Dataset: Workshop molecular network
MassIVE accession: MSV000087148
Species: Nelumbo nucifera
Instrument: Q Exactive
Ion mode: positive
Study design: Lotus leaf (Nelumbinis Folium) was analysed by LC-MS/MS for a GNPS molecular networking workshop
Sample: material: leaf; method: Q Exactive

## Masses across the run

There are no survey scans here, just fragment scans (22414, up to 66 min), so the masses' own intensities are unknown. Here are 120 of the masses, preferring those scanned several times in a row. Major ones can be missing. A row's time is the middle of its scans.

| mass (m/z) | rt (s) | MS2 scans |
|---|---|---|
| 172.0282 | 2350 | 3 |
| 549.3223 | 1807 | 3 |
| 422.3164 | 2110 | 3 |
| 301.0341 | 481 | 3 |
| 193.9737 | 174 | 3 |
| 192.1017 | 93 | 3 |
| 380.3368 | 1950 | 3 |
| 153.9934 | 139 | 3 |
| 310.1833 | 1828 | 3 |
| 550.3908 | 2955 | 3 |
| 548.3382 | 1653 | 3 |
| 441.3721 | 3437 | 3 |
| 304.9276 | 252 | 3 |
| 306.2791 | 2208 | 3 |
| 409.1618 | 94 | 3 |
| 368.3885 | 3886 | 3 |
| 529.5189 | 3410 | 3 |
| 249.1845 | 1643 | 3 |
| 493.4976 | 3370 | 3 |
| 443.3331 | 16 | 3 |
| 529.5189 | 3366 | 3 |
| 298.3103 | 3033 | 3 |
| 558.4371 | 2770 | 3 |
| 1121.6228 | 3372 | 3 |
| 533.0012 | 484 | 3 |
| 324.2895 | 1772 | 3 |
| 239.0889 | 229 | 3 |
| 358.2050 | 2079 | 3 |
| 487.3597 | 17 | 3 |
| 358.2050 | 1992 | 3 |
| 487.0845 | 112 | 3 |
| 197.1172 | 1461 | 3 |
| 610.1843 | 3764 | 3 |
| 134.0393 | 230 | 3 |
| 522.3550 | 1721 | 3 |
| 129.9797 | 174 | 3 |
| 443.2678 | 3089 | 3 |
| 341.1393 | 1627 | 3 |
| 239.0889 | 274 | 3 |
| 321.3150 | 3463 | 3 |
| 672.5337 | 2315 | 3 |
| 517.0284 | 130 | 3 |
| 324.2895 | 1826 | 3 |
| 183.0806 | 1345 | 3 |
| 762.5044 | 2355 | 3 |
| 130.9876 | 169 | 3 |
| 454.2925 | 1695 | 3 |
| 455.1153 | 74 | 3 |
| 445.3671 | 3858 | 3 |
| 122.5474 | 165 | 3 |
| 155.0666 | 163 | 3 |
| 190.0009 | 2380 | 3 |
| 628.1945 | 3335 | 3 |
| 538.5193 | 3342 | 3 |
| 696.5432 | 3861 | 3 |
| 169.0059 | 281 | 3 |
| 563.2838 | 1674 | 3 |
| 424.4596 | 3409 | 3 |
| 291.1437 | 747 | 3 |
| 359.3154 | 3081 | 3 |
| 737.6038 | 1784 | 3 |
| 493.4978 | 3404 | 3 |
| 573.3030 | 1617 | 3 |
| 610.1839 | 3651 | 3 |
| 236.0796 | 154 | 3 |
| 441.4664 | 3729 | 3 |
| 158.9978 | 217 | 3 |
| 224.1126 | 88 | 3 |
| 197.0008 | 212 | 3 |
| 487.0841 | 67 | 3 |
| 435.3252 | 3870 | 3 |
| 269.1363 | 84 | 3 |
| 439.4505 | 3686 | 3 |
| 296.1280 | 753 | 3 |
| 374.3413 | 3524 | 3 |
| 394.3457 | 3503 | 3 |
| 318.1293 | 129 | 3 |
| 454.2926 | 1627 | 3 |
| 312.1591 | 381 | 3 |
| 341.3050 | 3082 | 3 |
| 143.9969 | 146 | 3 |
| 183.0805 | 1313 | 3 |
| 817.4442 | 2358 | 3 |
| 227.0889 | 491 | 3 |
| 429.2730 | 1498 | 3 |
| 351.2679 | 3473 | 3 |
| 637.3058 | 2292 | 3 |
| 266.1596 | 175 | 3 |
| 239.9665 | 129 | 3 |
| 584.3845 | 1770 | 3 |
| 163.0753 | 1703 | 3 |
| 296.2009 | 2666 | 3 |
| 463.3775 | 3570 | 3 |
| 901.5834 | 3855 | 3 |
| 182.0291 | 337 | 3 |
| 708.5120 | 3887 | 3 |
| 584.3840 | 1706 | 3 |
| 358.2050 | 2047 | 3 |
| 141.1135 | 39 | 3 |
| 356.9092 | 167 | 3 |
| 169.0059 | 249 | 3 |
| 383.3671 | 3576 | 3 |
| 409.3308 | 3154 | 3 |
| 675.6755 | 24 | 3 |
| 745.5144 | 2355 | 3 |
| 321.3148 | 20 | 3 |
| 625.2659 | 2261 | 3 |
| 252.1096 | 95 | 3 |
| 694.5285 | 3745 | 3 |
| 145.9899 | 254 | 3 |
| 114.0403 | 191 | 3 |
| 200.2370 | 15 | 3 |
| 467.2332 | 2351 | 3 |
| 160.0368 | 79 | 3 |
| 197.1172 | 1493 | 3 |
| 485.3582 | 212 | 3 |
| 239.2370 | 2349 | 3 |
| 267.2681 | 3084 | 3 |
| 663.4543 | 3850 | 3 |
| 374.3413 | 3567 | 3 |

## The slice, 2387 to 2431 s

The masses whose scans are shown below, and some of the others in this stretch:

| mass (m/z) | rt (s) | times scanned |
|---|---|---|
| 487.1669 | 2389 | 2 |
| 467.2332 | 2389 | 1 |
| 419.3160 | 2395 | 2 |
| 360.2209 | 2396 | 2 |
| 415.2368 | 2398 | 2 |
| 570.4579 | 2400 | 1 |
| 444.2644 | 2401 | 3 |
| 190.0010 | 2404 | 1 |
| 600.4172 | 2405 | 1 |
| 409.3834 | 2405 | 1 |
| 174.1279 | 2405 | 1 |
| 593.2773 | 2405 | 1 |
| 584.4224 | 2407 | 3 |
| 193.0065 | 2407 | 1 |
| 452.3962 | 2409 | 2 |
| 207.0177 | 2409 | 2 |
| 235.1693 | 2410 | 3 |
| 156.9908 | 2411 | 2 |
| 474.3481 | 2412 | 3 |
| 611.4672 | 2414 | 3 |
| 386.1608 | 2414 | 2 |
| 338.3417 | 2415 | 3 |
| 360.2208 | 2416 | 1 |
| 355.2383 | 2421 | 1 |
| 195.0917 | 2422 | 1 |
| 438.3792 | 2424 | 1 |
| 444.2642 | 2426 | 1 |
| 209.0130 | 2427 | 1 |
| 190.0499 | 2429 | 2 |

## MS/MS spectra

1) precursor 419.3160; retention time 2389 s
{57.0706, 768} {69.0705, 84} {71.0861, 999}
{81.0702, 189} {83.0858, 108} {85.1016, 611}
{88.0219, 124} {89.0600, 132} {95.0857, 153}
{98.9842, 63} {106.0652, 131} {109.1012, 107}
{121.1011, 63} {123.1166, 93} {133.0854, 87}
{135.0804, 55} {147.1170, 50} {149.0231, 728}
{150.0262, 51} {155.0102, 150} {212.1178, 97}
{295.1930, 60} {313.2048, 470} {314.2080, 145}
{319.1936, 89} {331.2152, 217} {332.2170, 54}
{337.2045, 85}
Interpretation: Tentatively Diisononyl phthalate, CC(C)CCCCCCOC(=O)c1ccccc1C(=O)OCCCCCCC(C)C or a related isomer (C26H42O4, [M+H]+). Estimated probability 0.58.
Annotated peaks:
  149.0231: C8H5O3+
  147.1170: C11H15+
  135.0804: C9H11O+
  123.1166: C9H15+
  121.1011: C9H13+
  109.1012: C8H13+
  95.0857: C7H11+
  85.1016: C6H13+
  83.0858: C6H11+
  81.0702: C6H9+
  71.0861: C5H11+
  69.0705: C5H9+
  57.0706: C4H9+

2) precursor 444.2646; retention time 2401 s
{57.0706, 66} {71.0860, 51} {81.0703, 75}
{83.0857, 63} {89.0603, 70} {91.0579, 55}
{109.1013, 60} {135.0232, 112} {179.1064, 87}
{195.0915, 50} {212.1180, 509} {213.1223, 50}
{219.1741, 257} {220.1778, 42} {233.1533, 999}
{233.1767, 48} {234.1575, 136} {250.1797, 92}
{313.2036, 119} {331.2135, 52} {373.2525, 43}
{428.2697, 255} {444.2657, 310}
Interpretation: Precursor ion composition C28H34N3O2+; no structure assigned.
Annotated peaks:
  444.2657: precursor
  373.2525: C27H33O+ loss of CHN3O
  313.2036: C20H27NO2+•
  250.1797: C15H24NO2+
  233.1533: C15H21O2+
  219.1741: C15H23O+
  212.1180: C13H14N3+
  195.0915: C13H11N2+
  179.1064: C11H15O2+
  109.1013: C8H13+
  83.0857: C6H11+
  81.0703: C6H9+
  71.0860: C5H11+
  57.0706: C4H9+

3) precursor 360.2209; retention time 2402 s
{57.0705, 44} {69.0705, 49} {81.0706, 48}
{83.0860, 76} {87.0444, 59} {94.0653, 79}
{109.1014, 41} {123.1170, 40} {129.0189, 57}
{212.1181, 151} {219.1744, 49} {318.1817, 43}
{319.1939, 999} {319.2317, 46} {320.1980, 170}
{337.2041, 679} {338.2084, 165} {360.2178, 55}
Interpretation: Low-mass fragments fit 94.0653 C6H8N+, 87.0444 C4H7O2+, 83.0860 C6H11+.

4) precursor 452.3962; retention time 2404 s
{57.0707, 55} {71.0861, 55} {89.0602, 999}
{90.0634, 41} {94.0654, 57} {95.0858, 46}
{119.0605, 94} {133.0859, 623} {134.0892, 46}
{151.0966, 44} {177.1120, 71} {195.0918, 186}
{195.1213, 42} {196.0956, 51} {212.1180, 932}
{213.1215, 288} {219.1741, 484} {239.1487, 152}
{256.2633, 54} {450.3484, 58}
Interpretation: Low-mass fragments fit 133.0859 C6H13O3+, 119.0605 C7H7N2+, 94.0654 C6H8N+, 89.0602 C4H9O2+, 71.0861 C5H11+.

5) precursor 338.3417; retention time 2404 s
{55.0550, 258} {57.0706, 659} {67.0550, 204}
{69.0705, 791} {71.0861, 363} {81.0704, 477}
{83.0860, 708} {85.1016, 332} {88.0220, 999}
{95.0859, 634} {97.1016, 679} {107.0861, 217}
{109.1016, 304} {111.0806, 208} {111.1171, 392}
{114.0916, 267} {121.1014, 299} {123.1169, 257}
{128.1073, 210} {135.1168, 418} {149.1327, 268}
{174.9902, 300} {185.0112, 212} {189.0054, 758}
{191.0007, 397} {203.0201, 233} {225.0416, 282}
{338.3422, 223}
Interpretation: The ion is C22H44NO+. Estimated probability 1.00. Likely class: Fatty Acyls.
Annotated peaks:
  338.3422: precursor
  149.1327: C11H17+
  135.1168: C10H15+
  128.1073: C7H14NO+
  123.1169: C9H15+
  121.1014: C9H13+
  114.0916: C6H12NO+
  111.1171: C8H15+
  111.0806: C7H11O+
  109.1016: C8H13+
  107.0861: C8H11+
  97.1016: C7H13+
  95.0859: C7H11+
  85.1016: C6H13+
  83.0860: C6H11+
  81.0704: C6H9+
  71.0861: C5H11+
  69.0705: C5H9+
  67.0550: C5H7+
  57.0706: C4H9+
  55.0550: C4H7+

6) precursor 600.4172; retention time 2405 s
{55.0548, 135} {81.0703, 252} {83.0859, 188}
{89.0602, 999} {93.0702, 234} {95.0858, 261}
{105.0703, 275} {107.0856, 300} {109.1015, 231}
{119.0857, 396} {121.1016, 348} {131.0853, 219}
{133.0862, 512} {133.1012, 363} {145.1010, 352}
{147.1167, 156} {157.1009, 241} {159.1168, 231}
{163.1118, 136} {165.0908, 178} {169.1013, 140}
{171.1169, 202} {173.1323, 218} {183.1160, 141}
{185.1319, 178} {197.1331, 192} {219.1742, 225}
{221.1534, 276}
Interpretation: Low-mass fragments fit 173.1323 C13H17+, 171.1169 C13H15+, 169.1013 C13H13+, 163.1118 C11H15O+, 159.1168 C12H15+, 157.1009 C12H13+, 147.1167 C11H15+, 145.1010 C11H13+, 133.1012 C10H13+, 133.0862 C6H13O3+, 131.0853 C10H11+, 121.1016 C9H13+, 119.0857 C9H11+, 109.1015 C8H13+, 107.0856 C8H11+, 105.0703 C8H9+, 95.0858 C7H11+, 93.0702 C7H9+, 89.0602 C4H9O2+, 83.0859 C6H11+, 81.0703 C6H9+.

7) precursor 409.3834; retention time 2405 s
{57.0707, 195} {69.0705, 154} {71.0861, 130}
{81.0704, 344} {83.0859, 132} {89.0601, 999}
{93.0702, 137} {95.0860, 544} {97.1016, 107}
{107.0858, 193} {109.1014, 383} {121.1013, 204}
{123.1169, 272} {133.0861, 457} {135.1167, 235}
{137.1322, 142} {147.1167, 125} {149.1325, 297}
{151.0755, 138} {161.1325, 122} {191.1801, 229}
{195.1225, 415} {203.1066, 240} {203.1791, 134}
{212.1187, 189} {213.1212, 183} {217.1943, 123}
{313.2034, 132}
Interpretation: Low-mass fragments fit 161.1325 C12H17+, 151.0755 C9H11O2+, 149.1325 C11H17+, 147.1167 C11H15+, 137.1322 C10H17+, 135.1167 C10H15+, 133.0861 C6H13O3+, 123.1169 C9H15+, 121.1013 C9H13+, 109.1014 C8H13+, 107.0858 C8H11+, 97.1016 C7H13+, 95.0860 C7H11+, 93.0702 C7H9+, 89.0601 C4H9O2+, 83.0859 C6H11+, 81.0704 C6H9+, 71.0861 C5H11+.

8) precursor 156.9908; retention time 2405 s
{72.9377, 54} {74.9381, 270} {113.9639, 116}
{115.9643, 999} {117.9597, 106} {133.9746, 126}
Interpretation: Reads as inorganic or metal-containing ion. Estimated probability 0.80.

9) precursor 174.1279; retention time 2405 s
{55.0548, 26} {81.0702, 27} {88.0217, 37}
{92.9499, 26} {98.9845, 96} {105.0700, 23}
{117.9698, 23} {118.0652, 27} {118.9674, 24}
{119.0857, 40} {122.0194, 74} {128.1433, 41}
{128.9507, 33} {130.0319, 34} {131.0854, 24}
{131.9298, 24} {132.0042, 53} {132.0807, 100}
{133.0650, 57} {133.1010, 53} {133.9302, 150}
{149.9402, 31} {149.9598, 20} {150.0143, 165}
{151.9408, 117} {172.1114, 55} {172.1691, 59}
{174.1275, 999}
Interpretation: Precursor loses C3H6 to 132.0807, C4H8 to 118.0652. Low-mass fragments fit 133.1010 C10H13+, 132.0807 C9H10N+, 131.0854 C10H11+, 119.0857 C9H11+, 118.0652 C8H8N+, 105.0700 C8H9+, 81.0702 C6H9+.

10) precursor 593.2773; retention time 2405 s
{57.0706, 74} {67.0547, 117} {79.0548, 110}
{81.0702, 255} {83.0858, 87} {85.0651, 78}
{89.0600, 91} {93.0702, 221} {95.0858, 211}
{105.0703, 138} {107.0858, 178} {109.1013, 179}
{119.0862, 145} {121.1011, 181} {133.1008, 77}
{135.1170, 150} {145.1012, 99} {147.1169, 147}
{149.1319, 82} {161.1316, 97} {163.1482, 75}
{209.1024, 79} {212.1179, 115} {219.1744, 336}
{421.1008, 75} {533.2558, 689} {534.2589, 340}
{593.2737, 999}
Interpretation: Low-mass fragments fit 163.1482 C12H19+, 147.1169 C11H15+, 145.1012 C11H13+, 135.1170 C10H15+, 121.1011 C9H13+, 109.1013 C8H13+, 107.0858 C8H11+, 105.0703 C8H9+, 95.0858 C7H11+, 93.0702 C7H9+, 89.0600 C4H9O2+, 85.0651 C5H9O+, 83.0858 C6H11+, 81.0702 C6H9+, 67.0547 C5H7+.

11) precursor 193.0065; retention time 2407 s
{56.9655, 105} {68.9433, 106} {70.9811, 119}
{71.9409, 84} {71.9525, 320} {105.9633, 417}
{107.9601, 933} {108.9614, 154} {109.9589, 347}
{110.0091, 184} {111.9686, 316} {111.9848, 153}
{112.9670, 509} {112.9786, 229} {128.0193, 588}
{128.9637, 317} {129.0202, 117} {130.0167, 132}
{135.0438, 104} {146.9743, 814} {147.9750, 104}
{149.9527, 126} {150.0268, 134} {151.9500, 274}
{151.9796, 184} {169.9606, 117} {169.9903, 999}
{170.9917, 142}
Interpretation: Reads as inorganic or metal-containing ion. Estimated probability 0.80.

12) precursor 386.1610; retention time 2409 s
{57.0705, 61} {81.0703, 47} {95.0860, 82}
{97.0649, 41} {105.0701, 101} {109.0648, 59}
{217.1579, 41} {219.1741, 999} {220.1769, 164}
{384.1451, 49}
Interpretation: Best ion formula, uncertain: C22H28NOS2+. Estimated probability 0.78. Likely class: Benzothiazoles.
Annotated peaks:
  219.1741: C15H23O+
  109.0648: C7H9O+
  105.0701: C8H9+
  97.0649: C6H9O+
  95.0860: C7H11+
  81.0703: C6H9+
  57.0705: C4H9+

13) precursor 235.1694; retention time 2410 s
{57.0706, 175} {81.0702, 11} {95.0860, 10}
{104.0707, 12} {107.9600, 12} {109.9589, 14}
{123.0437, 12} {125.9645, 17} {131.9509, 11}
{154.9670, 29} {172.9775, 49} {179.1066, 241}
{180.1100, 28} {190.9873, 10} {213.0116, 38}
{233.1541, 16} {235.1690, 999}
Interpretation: Likely formula C15H22O2 ([M+H]+, ion C15H23O2+). This scan alone may not settle the call. Estimated probability 0.83.
Possible structures for C15H22O2 [M+H]+ (probability):
  3,5-Ditert-butyl-4-hydroxybenzaldehyde, CC(C)(C)c1cc(C=O)cc(C(C)(C)C)c1O: 23%
  3,5-Di-tert-butylsalicylaldehyde, CC(C)(C)c1cc(C=O)c(O)c(C(C)(C)C)c1: 4%
  something else: 73%
Annotated peaks:
  235.1690: precursor
  179.1066: C11H15O2+ loss of C4H8
  123.0437: C7H7O2+
  95.0860: C7H11+
  81.0702: C6H9+
  57.0706: C4H9+

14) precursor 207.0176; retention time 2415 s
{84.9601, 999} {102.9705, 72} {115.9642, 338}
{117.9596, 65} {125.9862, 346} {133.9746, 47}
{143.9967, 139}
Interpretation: Reads as inorganic or metal-containing ion. Estimated probability 0.80.

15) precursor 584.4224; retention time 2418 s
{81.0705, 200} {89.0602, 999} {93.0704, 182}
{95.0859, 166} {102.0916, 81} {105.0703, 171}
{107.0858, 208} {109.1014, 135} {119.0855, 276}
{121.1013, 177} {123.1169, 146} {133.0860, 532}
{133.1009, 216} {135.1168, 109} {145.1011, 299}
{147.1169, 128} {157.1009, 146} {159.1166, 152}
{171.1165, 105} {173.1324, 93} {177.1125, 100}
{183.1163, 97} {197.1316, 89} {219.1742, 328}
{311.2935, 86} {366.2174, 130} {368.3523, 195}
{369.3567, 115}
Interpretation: Low-mass fragments fit 173.1324 C13H17+, 159.1166 C12H15+, 147.1169 C11H15+, 145.1011 C11H13+, 135.1168 C10H15+, 133.1009 C10H13+, 133.0860 C6H13O3+, 123.1169 C9H15+, 121.1013 C9H13+, 119.0855 C9H11+, 109.1014 C8H13+, 107.0858 C8H11+, 105.0703 C8H9+, 102.0916 C5H12NO+, 95.0859 C7H11+, 93.0704 C7H9+, 89.0602 C4H9O2+.

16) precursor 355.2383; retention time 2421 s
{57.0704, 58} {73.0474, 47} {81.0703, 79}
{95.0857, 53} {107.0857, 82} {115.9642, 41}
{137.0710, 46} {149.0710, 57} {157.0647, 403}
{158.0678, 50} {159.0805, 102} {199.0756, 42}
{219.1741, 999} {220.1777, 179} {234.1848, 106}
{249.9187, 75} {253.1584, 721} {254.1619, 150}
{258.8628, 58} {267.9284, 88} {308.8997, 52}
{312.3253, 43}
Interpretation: Low-mass fragments fit 157.0647 C11H9O+, 107.0857 C8H11+, 95.0857 C7H11+, 81.0703 C6H9+. Candidate ion formulas, none certain: C22H31N2O2+, score 0.40.

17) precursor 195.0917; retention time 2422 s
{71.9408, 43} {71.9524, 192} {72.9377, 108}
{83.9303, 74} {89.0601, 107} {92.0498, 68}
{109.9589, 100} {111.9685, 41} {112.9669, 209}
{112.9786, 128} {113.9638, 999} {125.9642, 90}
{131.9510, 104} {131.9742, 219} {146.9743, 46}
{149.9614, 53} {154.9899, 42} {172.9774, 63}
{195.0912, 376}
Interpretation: Reads as inorganic or metal-containing ion. Estimated probability 0.80.

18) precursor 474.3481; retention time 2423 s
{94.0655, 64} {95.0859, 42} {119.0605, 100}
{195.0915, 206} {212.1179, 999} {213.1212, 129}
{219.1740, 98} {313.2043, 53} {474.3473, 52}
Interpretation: Low-mass fragments fit 119.0605 C7H7N2+, 94.0655 C6H8N+.

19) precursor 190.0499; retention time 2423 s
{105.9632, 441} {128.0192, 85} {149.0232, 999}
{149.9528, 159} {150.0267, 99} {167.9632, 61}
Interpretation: Best ion formula, uncertain: C10H8NO3+. Estimated probability 0.53.
Annotated peaks:
  149.0232: C8H5O3+ loss of C2H3N

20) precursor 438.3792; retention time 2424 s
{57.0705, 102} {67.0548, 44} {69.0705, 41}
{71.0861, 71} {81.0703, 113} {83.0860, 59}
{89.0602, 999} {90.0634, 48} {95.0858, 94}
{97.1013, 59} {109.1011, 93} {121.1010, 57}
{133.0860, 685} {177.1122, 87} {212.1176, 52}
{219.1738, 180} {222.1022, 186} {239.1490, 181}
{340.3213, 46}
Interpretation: Tentatively 2-[2-[2-[2-(2-tridecoxyethoxy)ethoxy]ethoxy]ethoxy]ethanol, CCCCCCCCCCCCCOCCOCCOCCOCCOCCO or a related isomer (C23H48O6, [M+NH4]+). This scan alone may not settle the call. Estimated probability 0.51.
Possible structures for C23H48O6 [M+NH4]+ (probability):
  2-[2-[2-[2-(2-tridecoxyethoxy)ethoxy]ethoxy]ethoxy]ethanol, CCCCCCCCCCCCCOCCOCCOCCOCCOCCO: 35%
  something else: 65%
Annotated peaks:
  340.3213: C21H42NO2+
  239.1490: C10H23O6+
  219.1738: C15H23O+
  121.1010: C9H13+
  109.1011: C8H13+
  97.1013: C7H13+
  95.0858: C7H11+
  83.0860: C6H11+
  81.0703: C6H9+
  71.0861: C5H11+
  69.0705: C5H9+
  67.0548: C5H7+
  57.0705: C4H9+

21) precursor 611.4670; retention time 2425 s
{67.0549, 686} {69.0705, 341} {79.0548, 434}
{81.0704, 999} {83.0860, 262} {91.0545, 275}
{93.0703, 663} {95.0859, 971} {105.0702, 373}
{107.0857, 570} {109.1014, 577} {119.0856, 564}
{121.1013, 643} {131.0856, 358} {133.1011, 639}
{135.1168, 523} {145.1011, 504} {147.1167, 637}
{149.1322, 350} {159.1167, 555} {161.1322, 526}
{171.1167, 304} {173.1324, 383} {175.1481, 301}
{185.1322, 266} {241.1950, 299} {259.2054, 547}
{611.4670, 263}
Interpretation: The ion is C39H63O5+. Estimated probability 0.99.
Annotated peaks:
  611.4670: precursor
  259.2054: C18H27O+
  241.1950: C18H25+
  185.1322: C14H17+
  175.1481: C13H19+
  173.1324: C13H17+
  171.1167: C13H15+
  161.1322: C12H17+
  159.1167: C12H15+
  149.1322: C11H17+
  147.1167: C11H15+
  145.1011: C11H13+
  135.1168: C10H15+
  133.1011: C10H13+
  131.0856: C10H11+
  121.1013: C9H13+
  119.0856: C9H11+
  109.1014: C8H13+
  107.0857: C8H11+
  105.0702: C8H9+
  95.0859: C7H11+
  93.0703: C7H9+
  91.0545: C7H7+
  83.0860: C6H11+
  81.0704: C6H9+
  79.0548: C6H7+
  69.0705: C5H9+
  67.0549: C5H7+

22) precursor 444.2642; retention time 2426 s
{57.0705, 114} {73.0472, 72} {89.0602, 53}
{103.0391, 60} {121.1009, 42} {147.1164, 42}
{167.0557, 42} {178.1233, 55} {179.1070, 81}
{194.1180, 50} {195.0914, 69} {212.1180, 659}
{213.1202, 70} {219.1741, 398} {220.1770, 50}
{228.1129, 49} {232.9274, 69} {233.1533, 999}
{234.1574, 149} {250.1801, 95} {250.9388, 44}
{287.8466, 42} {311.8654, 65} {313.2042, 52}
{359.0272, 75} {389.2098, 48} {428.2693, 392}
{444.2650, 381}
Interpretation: Candidate ion formulas, none certain: C28H34N3O2+, score 0.64. If right, neutral C28H33N3O2, [M+H]+. Assuming C28H34N3O2+: fragments: 250.1801 C15H24NO2+, 233.1533 C15H21O2+, 228.1129 C13H14N3O+, 219.1741 C15H23O+, 212.1180 C13H14N3+, 195.0914 C13H11N2+, 194.1180 C11H16NO2+, 179.1070 C11H15O2+, 178.1233 C11H16NO+, 147.1164 C11H15+, 121.1009 C9H13+, 57.0705 C4H9+.

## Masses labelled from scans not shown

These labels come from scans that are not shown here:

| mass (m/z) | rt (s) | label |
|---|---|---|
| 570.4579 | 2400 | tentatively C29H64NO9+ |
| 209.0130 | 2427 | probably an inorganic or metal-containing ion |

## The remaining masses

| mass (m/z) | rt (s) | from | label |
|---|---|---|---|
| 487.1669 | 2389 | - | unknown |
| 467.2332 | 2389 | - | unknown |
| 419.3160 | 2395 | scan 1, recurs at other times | tentatively Diisononyl phthalate or an isomer, C26H42O4 [M+H]+, usually a lab contaminant (perhaps background, or a peak's tail) |
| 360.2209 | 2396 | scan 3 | unknown |
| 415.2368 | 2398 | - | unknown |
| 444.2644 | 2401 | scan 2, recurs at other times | C28H34N3O2+ (perhaps background, or a peak's tail) |
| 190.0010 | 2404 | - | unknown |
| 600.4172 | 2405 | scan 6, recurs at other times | unknown (perhaps background, or a peak's tail) |
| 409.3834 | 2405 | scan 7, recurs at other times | unknown (perhaps background, or a peak's tail) |
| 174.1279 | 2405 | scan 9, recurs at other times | unknown (perhaps background, or a peak's tail) |
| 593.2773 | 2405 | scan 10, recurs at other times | unknown (perhaps background, or a peak's tail) |
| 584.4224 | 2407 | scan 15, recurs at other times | unknown (perhaps background, or a peak's tail) |
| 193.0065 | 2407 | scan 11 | probably an inorganic or metal-containing ion |
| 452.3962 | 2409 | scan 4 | unknown |
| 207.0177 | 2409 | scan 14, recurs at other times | probably an inorganic or metal-containing ion (perhaps background, or a peak's tail) |
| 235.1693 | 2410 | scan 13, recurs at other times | probably C15H22O2 [M+H]+ (perhaps background, or a peak's tail) |
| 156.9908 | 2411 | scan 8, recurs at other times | probably an inorganic or metal-containing ion (perhaps background, or a peak's tail) |
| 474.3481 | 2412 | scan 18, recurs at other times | unknown (perhaps background, or a peak's tail) |
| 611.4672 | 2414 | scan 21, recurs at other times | C39H63O5+ (perhaps background, or a peak's tail) |
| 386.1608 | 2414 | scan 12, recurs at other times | tentatively C22H28NOS2+ (perhaps background, or a peak's tail) |
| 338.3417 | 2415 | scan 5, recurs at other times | C22H44NO+ (perhaps background, or a peak's tail) |
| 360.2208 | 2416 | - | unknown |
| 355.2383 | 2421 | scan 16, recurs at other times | unknown (perhaps background, or a peak's tail) |
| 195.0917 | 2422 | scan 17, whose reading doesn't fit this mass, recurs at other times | unknown (perhaps background, or a peak's tail) |
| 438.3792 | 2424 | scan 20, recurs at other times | tentatively 2-[2-[2-[2-(2-tridecoxyethoxy)ethoxy]ethoxy]ethoxy]ethanol or an isomer, C23H48O6 [M+NH4]+, usually a lab contaminant (perhaps background, or a peak's tail) |
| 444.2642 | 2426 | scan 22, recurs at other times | unknown (perhaps background, or a peak's tail) |
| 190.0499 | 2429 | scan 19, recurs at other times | tentatively C10H8NO3+ (perhaps background, or a peak's tail) |